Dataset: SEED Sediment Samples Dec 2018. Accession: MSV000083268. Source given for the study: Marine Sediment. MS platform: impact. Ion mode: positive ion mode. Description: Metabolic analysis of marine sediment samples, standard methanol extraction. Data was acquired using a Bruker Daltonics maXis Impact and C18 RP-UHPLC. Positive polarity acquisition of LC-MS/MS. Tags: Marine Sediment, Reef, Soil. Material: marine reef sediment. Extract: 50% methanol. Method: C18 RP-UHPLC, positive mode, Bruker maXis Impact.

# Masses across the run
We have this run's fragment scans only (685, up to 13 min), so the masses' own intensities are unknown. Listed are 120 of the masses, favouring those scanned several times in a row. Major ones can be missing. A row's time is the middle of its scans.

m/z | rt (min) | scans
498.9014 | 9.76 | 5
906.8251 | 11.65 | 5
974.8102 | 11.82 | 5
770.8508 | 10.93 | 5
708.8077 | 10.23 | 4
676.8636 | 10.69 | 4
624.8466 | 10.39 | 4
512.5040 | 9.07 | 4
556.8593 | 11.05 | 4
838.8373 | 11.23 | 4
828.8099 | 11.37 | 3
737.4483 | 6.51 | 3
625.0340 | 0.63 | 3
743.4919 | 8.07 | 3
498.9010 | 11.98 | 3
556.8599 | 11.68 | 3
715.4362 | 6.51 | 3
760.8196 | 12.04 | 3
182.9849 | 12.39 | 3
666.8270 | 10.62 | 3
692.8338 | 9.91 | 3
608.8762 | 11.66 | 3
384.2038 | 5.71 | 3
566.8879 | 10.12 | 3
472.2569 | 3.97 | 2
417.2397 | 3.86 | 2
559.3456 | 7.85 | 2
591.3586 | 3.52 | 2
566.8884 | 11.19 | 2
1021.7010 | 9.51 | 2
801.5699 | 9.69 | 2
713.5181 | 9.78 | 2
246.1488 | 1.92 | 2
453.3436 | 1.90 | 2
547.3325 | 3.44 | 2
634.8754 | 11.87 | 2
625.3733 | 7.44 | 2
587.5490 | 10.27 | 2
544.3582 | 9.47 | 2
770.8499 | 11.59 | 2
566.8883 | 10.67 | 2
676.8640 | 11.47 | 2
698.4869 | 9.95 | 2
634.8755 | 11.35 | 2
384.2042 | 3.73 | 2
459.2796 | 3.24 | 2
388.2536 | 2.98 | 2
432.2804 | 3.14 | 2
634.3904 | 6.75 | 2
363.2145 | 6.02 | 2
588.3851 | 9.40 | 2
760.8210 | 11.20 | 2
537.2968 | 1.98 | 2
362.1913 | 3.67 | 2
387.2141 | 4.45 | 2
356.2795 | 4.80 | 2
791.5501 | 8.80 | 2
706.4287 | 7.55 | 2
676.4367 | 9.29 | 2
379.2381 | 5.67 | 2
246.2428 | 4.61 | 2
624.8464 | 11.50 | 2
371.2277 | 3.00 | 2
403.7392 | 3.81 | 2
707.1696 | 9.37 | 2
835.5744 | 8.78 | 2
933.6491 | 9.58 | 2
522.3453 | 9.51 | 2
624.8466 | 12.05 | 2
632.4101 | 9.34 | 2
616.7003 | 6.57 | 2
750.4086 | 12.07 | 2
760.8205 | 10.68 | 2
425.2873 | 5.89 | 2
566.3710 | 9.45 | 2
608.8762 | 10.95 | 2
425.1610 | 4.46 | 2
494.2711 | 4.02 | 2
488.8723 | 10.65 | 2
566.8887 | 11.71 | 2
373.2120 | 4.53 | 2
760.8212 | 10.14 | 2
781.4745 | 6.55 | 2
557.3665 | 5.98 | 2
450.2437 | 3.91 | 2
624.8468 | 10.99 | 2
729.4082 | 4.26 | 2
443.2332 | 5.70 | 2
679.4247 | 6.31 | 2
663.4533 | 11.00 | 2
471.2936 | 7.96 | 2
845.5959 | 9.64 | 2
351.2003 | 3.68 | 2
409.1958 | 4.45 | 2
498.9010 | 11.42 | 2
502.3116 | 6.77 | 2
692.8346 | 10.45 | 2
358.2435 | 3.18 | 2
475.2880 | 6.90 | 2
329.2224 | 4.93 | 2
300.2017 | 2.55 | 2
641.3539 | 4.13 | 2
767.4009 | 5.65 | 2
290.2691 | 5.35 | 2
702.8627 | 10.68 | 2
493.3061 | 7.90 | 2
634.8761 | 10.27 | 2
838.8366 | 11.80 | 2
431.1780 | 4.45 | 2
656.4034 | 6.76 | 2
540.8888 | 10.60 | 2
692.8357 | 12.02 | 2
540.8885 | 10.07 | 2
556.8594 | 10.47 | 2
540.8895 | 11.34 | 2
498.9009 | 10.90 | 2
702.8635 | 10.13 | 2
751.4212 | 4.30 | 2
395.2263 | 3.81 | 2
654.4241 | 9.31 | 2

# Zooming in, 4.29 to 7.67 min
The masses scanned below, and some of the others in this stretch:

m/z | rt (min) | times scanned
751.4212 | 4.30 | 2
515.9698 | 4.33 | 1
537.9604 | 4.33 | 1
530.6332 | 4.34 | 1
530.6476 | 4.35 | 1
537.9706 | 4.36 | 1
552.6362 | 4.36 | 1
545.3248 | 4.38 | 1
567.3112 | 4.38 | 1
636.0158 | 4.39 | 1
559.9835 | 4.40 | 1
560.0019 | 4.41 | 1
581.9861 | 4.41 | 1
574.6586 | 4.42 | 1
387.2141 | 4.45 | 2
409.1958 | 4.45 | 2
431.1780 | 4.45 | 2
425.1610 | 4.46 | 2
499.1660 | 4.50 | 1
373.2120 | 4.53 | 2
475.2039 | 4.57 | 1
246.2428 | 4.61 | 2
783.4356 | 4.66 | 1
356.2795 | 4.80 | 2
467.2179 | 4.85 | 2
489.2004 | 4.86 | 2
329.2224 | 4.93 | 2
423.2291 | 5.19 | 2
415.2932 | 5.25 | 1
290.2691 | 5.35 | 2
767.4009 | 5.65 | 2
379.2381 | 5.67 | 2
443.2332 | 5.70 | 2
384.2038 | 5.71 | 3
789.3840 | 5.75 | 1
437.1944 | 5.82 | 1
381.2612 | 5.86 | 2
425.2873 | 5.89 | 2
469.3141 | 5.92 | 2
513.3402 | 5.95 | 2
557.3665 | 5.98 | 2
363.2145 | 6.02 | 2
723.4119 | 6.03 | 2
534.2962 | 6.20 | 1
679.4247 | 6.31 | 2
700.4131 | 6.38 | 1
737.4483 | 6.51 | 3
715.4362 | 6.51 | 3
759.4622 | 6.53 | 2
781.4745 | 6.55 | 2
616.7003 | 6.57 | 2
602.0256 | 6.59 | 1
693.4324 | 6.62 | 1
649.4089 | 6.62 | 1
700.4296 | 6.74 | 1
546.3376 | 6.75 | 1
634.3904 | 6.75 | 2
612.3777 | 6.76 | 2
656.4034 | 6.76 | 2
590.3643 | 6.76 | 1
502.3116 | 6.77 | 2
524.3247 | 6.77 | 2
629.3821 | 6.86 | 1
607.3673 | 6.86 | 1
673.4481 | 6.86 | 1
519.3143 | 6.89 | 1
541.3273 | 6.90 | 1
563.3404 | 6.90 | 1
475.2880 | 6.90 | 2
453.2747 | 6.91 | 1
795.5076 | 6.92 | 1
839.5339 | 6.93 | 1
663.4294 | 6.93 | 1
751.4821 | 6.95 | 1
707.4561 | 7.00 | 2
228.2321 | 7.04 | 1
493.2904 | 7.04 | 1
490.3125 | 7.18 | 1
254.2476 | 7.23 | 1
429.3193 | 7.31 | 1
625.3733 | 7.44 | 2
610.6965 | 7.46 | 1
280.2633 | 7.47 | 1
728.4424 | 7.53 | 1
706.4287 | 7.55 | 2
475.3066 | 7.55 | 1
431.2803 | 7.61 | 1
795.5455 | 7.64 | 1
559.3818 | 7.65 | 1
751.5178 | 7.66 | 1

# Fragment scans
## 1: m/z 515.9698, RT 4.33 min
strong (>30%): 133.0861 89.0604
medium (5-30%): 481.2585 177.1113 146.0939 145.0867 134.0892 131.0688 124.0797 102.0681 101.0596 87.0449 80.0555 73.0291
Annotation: By mass alone: 133.0861 C6H13O3+, 101.0596 C5H9O2+. Formula: undetermined. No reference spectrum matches.

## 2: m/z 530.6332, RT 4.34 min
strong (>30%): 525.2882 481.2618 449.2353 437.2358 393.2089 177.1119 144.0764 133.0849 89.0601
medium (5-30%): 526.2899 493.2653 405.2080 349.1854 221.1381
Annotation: By mass alone: 144.0764 C5H10N3O2+, 89.0601 C4H9O2+. Formula: undetermined. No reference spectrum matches.

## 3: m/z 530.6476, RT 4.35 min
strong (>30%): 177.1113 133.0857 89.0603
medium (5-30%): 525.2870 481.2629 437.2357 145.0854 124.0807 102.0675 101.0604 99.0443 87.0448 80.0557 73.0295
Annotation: By mass alone: 145.0854 C7H13O3+, 133.0857 C6H13O3+, 99.0443 C5H7O2+. Formula: undetermined. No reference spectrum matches.

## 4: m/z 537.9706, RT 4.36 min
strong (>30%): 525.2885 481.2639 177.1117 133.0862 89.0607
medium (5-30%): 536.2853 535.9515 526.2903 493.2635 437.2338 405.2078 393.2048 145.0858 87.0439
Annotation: By mass alone: 145.0858 C7H13O3+, 133.0862 C6H13O3+, 87.0439 C4H7O2+. Formula: undetermined. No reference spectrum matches.

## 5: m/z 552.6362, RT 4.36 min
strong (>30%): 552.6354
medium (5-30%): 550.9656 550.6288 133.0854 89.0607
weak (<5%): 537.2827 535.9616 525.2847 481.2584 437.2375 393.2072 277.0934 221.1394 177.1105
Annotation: By mass alone: 133.0854 C6H13O3+. Formula: undetermined. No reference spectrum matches.

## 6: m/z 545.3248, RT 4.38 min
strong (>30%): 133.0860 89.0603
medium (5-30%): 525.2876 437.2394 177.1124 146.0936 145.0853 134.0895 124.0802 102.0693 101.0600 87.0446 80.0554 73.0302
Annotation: By mass alone: 133.0860 C6H13O3+, 101.0600 C5H9O2+. Formula: undetermined. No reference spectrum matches.

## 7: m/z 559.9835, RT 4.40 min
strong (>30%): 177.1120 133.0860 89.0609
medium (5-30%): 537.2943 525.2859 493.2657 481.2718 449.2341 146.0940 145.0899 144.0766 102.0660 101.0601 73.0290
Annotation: By mass alone: 144.0766 C5H10N3O2+, 133.0860 C6H13O3+, 102.0660 C3H8N3O+, 101.0601 C5H9O2+. Formula: undetermined. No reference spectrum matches.

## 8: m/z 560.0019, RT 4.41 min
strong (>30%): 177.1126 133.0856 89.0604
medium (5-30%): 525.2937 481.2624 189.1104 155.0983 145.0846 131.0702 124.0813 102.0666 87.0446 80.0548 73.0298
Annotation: By mass alone: 133.0856 C6H13O3+, 131.0702 C6H11O3+. Formula: undetermined. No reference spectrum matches.

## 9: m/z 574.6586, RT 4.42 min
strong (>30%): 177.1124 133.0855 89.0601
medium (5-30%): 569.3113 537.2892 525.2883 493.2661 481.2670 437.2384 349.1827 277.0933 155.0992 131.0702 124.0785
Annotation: By mass alone: 133.0855 C6H13O3+, 131.0702 C6H11O3+, 89.0601 C4H9O2+. Formula: undetermined. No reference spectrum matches.

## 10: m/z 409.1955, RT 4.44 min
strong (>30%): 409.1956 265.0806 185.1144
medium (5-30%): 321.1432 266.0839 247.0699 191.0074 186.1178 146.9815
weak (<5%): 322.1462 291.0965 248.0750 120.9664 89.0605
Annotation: [M+Na]+ of C16H35O8P; best candidate, uncertain: bis[2-(2-butoxyethoxy)ethyl] hydrogen phosphate, CCCCOCCOCCOP(=O)(O)OCCOCCOCCCC. Likely class: Organic phosphoric acids and derivatives.
Peak assignments:
- 146.9815: C2H5NaO4P+
- 185.1144: C8H18NaO3+
- 191.0074: C4H9NaO5P+
- 247.0699: C8H17NaO5P+
- 265.0806: C8H19NaO6P+
- 321.1432: C12H27NaO6P+
- 409.1956: C16H35NaO8P+ precursor
Ranked candidates for C16H35O8P [M+Na]+:
- 69% bis[2-(2-butoxyethoxy)ethyl] hydrogen phosphate, CCCCOCCOCCOP(=O)(O)OCCOCCOCCCC
- 31% something else

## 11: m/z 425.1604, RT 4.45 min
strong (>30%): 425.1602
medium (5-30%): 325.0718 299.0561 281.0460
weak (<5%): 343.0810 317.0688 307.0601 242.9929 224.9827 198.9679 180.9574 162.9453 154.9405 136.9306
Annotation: Likely metal adduct ion.

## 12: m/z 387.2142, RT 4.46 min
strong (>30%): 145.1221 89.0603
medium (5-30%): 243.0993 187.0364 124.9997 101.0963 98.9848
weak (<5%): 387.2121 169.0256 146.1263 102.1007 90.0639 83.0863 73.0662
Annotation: Appears at about the same time as scan 10, and together they fit one molecule, C16H35O8P, as [M+Na]+ there and [M+H]+ here. [M+H]+ of C16H35O8P, probably bis[2-(2-butoxyethoxy)ethyl] hydrogen phosphate, CCCCOCCOCCOP(=O)(O)OCCOCCOCCCC. Likely class: Organic phosphoric acids and derivatives.
Peak assignments:
- 89.0603: C4H9O2+
- 98.9848: H4O4P+
- 101.0963: C6H13O+
- 124.9997: C2H6O4P+
- 145.1221: C8H17O2+
- 169.0256: C4H10O5P+
- 187.0364: C4H12O6P+
- 243.0993: C8H20O6P+
- 387.2121: C16H36O8P+ precursor
Ranked candidates for C16H35O8P [M+H]+:
- 70% bis[2-(2-butoxyethoxy)ethyl] hydrogen phosphate, CCCCOCCOCCOP(=O)(O)OCCOCCOCCCC
- 30% something else

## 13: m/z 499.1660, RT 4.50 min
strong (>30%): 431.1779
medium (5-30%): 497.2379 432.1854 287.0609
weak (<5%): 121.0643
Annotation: Formula candidates: C27H28N2NaO4S+ 0.09. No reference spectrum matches.

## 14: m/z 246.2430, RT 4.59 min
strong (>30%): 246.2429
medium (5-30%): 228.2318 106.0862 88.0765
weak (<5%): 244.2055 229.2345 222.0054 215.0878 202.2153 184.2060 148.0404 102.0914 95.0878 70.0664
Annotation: Composition C14H32NO2+; not identified further. This scan alone may not settle the call.
Peak assignments:
- 184.2060: C12H26N+
- 228.2318: C14H30NO+
- 246.2429: C14H32NO2+ precursor

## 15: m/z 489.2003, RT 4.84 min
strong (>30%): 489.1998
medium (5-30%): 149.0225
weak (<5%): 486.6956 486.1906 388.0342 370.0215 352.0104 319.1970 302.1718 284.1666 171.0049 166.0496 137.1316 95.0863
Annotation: Likely formula C26H30N2O6 ([M+Na]+, ion C26H30N2NaO6+). This ion alone may not settle the call.
Peak assignments:
- 95.0863: C7H11+
- 137.1316: C10H17+
- 149.0225: C8H5O3+
- 166.0496: C8H8NO3+
- 302.1718: C16H25NNaO3+
- 489.1998: C26H30N2NaO6+ precursor

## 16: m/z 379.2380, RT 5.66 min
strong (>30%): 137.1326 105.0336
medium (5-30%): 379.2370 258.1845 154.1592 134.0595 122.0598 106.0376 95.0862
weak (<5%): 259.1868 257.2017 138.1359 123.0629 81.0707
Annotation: [M+H]+ of C24H30N2O2; best candidate, uncertain: N-[(5-benzamido-1,3,3-trimethylcyclohexyl)methyl]benzamide, CC1(C)CC(NC(=O)c2ccccc2)CC(C)(CNC(=O)c2ccccc2)C1. Likely class: Benzene and substituted derivatives.
Peak assignments:
- 95.0862: C7H11+
- 105.0336: C7H5O+
- 122.0598: C7H8NO+
- 134.0595: C8H8NO+
- 137.1326: C10H17+
- 154.1592: C10H20N+
- 258.1845: C17H24NO+
- 379.2370: C24H31N2O2+ precursor
Ranked candidates for C24H30N2O2 [M+H]+:
- 65% N-[(5-benzamido-1,3,3-trimethylcyclohexyl)methyl]benzamide, CC1(C)CC(NC(=O)c2ccccc2)CC(C)(CNC(=O)c2ccccc2)C1
- 4% N-[4-(2-benzamidopropan-2-yl)-1-methylcyclohexyl]benzamide, CC1(NC(=O)c2ccccc2)CCC(C(C)(C)NC(=O)c2ccccc2)CC1
- 31% something else

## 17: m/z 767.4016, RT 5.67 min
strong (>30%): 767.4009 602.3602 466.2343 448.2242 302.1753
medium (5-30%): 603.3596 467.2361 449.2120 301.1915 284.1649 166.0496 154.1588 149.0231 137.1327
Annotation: Likely formula C44H54N4O8 ([M+H]+, ion C44H55N4O8+).
Peak assignments:
- 137.1327: C10H17+
- 149.0231: C8H5O3+
- 154.1588: C10H20N+
- 166.0496: C8H8NO3+
- 284.1649: C18H22NO2+
- 301.1915: C18H25N2O2+
- 302.1753: C18H24NO3+
- 449.2120: C31H29O3+
- 767.4009: C44H55N4O8+ precursor

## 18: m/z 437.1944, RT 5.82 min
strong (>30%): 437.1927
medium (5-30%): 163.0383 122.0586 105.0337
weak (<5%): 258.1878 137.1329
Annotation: Tentative composition C24H30NaO6+. This scan alone may not settle the call.
Peak assignments:
- 105.0337: C7H5O+
- 137.1329: C10H17+
- 163.0383: C9H7O3+
- 437.1927: C24H30NaO6+ precursor
Ranked candidates for C24H30O6 [M+Na]+:
- 9% Dimethyldibenzylidene sorbitol, Cc1ccc(C2OC3COC(c4ccc(C)c(C)c4)OC3C(C(O)CO)O2)cc1C
- 4% COCC1OC(CC(=O)c2ccccc2)(c2ccccc2)C(OC)C(OC)C1OC
- 87% something else

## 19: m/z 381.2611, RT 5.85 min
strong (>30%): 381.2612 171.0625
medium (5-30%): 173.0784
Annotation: Tentative composition C20H38NaO5+.
Peak assignments:
- 171.0625: C6H12NaO4+
- 173.0784: C6H14NaO4+
- 381.2612: C20H38NaO5+ precursor

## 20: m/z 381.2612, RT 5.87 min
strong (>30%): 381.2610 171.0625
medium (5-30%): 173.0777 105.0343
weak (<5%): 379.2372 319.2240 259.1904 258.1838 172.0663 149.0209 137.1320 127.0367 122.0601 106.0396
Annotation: By mass alone: 137.1320 C10H17+, 122.0601 C7H8NO+. Formula: undetermined. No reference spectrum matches.

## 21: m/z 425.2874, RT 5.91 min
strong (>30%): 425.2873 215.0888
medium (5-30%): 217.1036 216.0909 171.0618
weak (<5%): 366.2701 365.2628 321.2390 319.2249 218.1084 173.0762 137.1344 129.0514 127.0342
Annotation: Likely formula C22H42O6 ([M+Na]+, ion C22H42NaO6+).
Peak assignments:
- 171.0618: C6H12NaO4+
- 215.0888: C8H16NaO5+
- 217.1036: C8H18NaO5+
- 425.2873: C22H42NaO6+ precursor

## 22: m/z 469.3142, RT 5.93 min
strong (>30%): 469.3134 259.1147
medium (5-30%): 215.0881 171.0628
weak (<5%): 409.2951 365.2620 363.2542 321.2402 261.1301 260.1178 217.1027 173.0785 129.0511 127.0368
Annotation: Formula candidates: C24H46NaO7+ 0.16. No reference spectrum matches.

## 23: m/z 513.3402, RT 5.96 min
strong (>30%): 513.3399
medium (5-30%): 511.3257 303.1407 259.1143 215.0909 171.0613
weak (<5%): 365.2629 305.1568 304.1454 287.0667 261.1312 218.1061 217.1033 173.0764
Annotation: Likely formula C26H50O8 ([M+Na]+, ion C26H50NaO8+).
Peak assignments:
- 215.0909: C10H15O5+
- 259.1143: C10H20NaO6+
- 261.1312: C10H22NaO6+
- 303.1407: C12H24NaO7+
- 305.1568: C12H26NaO7+
- 513.3399: C26H50NaO8+ precursor

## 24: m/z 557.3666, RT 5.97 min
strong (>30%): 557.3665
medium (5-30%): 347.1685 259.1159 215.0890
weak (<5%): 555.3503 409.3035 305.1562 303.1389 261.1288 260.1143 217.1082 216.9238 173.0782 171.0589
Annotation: Tentative composition C28H54NaO9+.
Peak assignments:
- 173.0782: C6H14NaO4+
- 215.0890: C8H16NaO5+
- 259.1159: C10H20NaO6+
- 305.1562: C12H26NaO7+
- 557.3665: C28H54NaO9+ precursor

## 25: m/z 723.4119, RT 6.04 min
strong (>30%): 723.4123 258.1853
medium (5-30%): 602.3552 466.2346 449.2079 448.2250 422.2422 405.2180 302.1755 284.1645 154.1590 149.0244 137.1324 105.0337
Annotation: Likely formula C43H54N4O6 ([M+H]+, ion C43H55N4O6+).
Peak assignments:
- 105.0337: C7H5O+
- 137.1324: C10H17+
- 154.1590: C10H20N+
- 258.1853: C17H24NO+
- 284.1645: C18H22NO2+
- 302.1755: C18H24NO3+
- 405.2180: C25H29N2O3+
- 422.2422: C25H32N3O3+
- 449.2079: C26H29N2O5+
- 723.4123: C43H55N4O6+ precursor

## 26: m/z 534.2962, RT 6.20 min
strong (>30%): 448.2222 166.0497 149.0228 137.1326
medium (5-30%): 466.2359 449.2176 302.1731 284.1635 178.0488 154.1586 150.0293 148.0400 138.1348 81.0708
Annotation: By mass alone: 154.1586 C10H20N+, 150.0293 C6H4N3O2+, 137.1326 C10H17+. Formula: undetermined. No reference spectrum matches.

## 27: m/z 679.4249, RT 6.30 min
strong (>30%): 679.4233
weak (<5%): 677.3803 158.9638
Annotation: Tentative composition C42H55N4O4+. This scan alone may not settle the call.

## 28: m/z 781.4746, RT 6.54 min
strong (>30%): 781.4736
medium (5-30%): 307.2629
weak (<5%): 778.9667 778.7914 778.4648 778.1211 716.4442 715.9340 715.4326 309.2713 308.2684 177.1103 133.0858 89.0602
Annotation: Tentative composition C42H69O13+. This scan alone may not settle the call.
Peak assignments:
- 89.0602: C4H9O2+
- 133.0858: C6H13O3+
- 307.2629: C20H35O2+

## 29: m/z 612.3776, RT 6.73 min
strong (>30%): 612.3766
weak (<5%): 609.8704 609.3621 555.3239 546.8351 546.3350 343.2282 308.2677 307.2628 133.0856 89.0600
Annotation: By mass alone: 133.0856 C6H13O3+, 89.0600 C4H9O2+. Formula: undetermined. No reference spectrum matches.

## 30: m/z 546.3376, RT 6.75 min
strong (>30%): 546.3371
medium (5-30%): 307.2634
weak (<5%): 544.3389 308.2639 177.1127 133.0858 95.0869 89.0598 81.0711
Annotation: By mass alone: 133.0858 C6H13O3+, 89.0598 C4H9O2+. Formula: undetermined. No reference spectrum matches.

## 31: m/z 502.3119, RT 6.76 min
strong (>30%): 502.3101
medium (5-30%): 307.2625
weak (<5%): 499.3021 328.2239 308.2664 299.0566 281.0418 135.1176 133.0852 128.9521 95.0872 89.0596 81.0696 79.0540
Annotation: By mass alone: 89.0596 C4H9O2+, 81.0696 C6H9+, 79.0540 C6H7+. Formula: undetermined. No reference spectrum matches.

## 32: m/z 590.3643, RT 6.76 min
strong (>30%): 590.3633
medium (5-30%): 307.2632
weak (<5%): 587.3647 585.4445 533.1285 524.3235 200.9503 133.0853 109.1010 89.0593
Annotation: By mass alone: 109.1010 C8H13+, 89.0593 C4H9O2+. Formula: undetermined. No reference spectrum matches.

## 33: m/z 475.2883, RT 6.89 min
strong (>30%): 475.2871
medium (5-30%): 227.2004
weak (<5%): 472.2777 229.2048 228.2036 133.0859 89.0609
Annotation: By mass alone: 133.0859 C6H13O3+. Formula candidates: C28H43O4S+ 0.37. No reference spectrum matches.

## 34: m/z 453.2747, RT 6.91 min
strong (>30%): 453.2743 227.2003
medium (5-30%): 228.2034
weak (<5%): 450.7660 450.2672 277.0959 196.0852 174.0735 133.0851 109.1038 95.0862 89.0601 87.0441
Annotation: [M+H]+ of C27H36N2O4; best candidate, uncertain: Repaglinide, CCOc1cc(CC(=O)NC(CC(C)C)c2ccccc2N2CCCCC2)ccc1C(=O)O. This scan alone may not settle the call.
Peak assignments:
- 227.2003: C14H27O2+
- 453.2743: C27H37N2O4+ precursor
Ranked candidates for C27H36N2O4 [M+H]+:
- 56% Repaglinide, CCOc1cc(CC(=O)NC(CC(C)C)c2ccccc2N2CCCCC2)ccc1C(=O)O
- 44% something else

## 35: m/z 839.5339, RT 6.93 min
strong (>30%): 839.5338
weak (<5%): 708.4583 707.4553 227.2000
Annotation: [M+Na]+ of C40H80O16; a weak lead is CCCCCCCCCCCC(=O)OCCOCCOCCOCCOCCOCCOCCOCCOCCOCCOCCOCCOCCOCCO or something close to it.
Peak assignments:
- 227.2000: C14H27O2+
- 707.4553: C34H68NaO13+
- 839.5338: C40H80NaO16+ precursor

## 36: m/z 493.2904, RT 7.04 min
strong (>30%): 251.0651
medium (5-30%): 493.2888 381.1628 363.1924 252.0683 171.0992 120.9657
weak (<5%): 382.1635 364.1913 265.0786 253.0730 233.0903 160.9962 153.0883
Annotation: Likely formula C22H47O8P ([M+Na]+, ion C22H47NaO8P+).
Peak assignments:
- 153.0883: C7H14NaO2+
- 171.0992: C7H16NaO3+
- 251.0651: C7H17NaO6P+
- 493.2888: C22H47NaO8P+ precursor

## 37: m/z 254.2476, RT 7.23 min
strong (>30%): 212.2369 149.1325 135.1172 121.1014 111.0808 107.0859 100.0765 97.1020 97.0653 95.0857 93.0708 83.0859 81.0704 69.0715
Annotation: Likely formula C16H31NO ([M+H]+, ion C16H32NO+). Likely class: Fatty Acyls.
Peak assignments:
- 81.0704: C6H9+
- 83.0859: C6H11+
- 95.0857: C7H11+
- 97.0653: C6H9O+
- 97.1020: C7H13+
- 100.0765: C5H10NO+
- 107.0859: C8H11+
- 111.0808: C7H11O+
- 121.1014: C9H13+
- 135.1172: C10H15+
- 212.2369: C14H30N+

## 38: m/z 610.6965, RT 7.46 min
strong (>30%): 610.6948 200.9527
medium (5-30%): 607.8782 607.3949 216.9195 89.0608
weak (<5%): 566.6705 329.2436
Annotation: Likely inorganic or metal-containing ion.

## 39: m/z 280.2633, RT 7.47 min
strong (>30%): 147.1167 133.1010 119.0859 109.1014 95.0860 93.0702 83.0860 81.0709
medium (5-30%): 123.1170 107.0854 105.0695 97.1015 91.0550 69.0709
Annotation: A weak lead: FA 18:2 amide, C18H33NO, [M+H]+.
Peak assignments:
- 83.0860: C6H11+
- 91.0550: C7H7+
- 93.0702: C7H9+
- 95.0860: C7H11+
- 97.1015: C7H13+
- 105.0695: C8H9+
- 107.0854: C8H11+
- 109.1014: C8H13+
- 119.0859: C9H11+
- 123.1170: C9H15+
- 133.1010: C10H13+
- 147.1167: C11H15+

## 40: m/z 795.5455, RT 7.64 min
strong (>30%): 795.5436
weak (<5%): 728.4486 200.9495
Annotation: Tentative composition C39H80NaO14+. This ion alone may not settle the call.

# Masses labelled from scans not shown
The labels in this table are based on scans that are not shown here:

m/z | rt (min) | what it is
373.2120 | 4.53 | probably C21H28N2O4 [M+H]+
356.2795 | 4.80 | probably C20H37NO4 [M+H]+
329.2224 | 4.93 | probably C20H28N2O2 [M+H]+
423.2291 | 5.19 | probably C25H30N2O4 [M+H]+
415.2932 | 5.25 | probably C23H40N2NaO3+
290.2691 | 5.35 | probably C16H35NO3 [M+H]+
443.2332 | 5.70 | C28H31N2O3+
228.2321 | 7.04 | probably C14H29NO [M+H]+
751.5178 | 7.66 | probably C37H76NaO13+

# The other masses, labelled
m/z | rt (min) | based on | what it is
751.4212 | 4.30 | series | probably an ethoxylated polymer, in a series with steps of C2H4O
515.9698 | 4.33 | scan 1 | unlabelled
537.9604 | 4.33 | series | probably an ethoxylated polymer, in a series with steps of C2H4O
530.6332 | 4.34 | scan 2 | unlabelled
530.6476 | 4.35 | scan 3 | unlabelled
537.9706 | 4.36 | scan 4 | unlabelled
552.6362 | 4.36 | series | probably an ethoxylated polymer, in a series with steps of C2H4O
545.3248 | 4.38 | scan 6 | unlabelled
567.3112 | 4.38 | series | probably an ethoxylated polymer, in a series with steps of C2H4O
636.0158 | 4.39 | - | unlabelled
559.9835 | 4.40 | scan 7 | unlabelled
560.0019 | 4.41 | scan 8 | unlabelled
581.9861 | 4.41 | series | probably an ethoxylated polymer, in a series with steps of C2H4O
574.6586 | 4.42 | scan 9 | unlabelled
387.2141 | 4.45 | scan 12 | likely bis[2-(2-butoxyethoxy)ethyl] hydrogen phosphate, C16H35O8P [M+H]+, usually a lab contaminant
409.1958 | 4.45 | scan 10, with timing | probably [M+Na]+ of the molecule that gives 387.2141 (C16H35O8P), usually a lab contaminant
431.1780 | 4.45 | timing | probably [M+2Na-H]+ of the molecule that gives 387.2141 (C16H35O8P), usually a lab contaminant
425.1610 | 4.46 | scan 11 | probably a metal adduct ion
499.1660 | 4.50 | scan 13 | unlabelled
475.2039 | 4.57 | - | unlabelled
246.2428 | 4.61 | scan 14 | probably C14H32NO2+
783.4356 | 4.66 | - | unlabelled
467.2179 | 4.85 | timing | probably [M+H]+ of the molecule that gives 489.2004 (C26H30N2O6)
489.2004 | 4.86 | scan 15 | probably C26H30N2O6 [M+Na]+
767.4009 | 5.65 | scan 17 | probably C44H54N4O8 [M+H]+
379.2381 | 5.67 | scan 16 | tentatively N-[(5-benzamido-1,3,3-trimethylcyclohexyl)methyl]benzamide, C24H30N2O2 [M+H]+, usually a lab contaminant
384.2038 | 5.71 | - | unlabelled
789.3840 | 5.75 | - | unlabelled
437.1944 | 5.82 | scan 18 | tentatively C24H30NaO6+
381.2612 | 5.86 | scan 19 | tentatively C20H38NaO5+, in a PEG-type series, so probably a contaminant
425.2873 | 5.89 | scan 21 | probably C22H42O6 [M+Na]+, in a PEG-type series, so probably a contaminant
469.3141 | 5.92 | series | probably an ethoxylated polymer, in a series with steps of C2H4O
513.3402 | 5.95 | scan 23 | probably C26H50O8 [M+Na]+, in a PEG-type series, so probably a contaminant
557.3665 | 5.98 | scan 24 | tentatively C28H54NaO9+, in a PEG-type series, so probably a contaminant
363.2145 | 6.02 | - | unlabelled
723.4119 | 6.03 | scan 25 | probably C43H54N4O6 [M+H]+
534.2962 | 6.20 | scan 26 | unlabelled
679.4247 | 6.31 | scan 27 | tentatively C42H55N4O4+
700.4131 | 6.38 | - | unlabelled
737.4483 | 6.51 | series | probably an ethoxylated polymer, in a series with steps of C2H4O
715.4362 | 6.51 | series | probably an ethoxylated polymer, in a series with steps of C2H4O
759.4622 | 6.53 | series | probably an ethoxylated polymer, in a series with steps of C2H4O
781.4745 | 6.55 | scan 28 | tentatively C42H69O13+, in a PEG-type series, so probably a contaminant
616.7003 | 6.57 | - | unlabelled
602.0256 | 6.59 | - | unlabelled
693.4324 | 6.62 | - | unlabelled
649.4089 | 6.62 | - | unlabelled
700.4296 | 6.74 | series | probably an ethoxylated polymer, in a series with steps of C2H4O
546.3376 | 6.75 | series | probably an ethoxylated polymer, in a series with steps of C2H4O
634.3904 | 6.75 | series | probably an ethoxylated polymer, in a series with steps of C2H4O
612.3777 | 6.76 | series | probably an ethoxylated polymer, in a series with steps of C2H4O
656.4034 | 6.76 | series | probably an ethoxylated polymer, in a series with steps of C2H4O
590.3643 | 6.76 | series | probably an ethoxylated polymer, in a series with steps of C2H4O
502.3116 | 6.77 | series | probably an ethoxylated polymer, in a series with steps of C2H4O
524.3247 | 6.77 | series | probably an ethoxylated polymer, in a series with steps of C2H4O
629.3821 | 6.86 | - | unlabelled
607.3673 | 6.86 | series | probably an ethoxylated polymer, in a series with steps of C2H4O
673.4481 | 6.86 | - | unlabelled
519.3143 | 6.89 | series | probably an ethoxylated polymer, in a series with steps of C2H4O
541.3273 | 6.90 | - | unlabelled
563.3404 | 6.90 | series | probably an ethoxylated polymer, in a series with steps of C2H4O
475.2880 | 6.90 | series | probably an ethoxylated polymer, in a series with steps of C2H4O
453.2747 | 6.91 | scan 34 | tentatively Repaglinide, C27H36N2O4 [M+H]+
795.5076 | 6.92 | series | probably an ethoxylated polymer, in a series with steps of C2H4O
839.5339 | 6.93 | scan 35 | tentatively CCCCCCCCCCCC(=O)OCCOCCOCCOCCOCCOCCOCCOCCOCCOCCOCCOCCOCCOCCO or an isomer, C40H80O16 [M+Na]+, usually a lab contaminant
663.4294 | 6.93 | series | probably an ethoxylated polymer, in a series with steps of C2H4O
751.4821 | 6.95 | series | probably an ethoxylated polymer, in a series with steps of C2H4O
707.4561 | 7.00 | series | probably an ethoxylated polymer, in a series with steps of C2H4O
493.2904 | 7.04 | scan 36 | probably C22H47O8P [M+Na]+
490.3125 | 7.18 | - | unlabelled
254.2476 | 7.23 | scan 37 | probably C16H31NO [M+H]+
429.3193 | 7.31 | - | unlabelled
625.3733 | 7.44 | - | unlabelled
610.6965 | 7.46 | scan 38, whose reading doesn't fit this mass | unlabelled
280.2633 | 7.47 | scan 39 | tentatively FA 18:2 amide, C18H33NO [M+H]+
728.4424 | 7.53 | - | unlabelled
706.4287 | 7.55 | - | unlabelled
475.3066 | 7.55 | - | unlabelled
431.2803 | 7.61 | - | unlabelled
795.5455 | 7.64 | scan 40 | tentatively C39H80NaO14+
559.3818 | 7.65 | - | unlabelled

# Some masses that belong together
- At 4.45 min, 3 masses probably come from one molecule, likely bis[2-(2-butoxyethoxy)ethyl] hydrogen phosphate (C16H35O8P), usually a lab contaminant: 387.2141 [M+H]+, 409.1958 [M+Na]+ and 431.1780 [M+2Na-H]+.
- At 4.86 min, 2 masses probably come from one molecule, C26H30N2O6: 489.2004 [M+Na]+ and 467.2179 [M+H]+.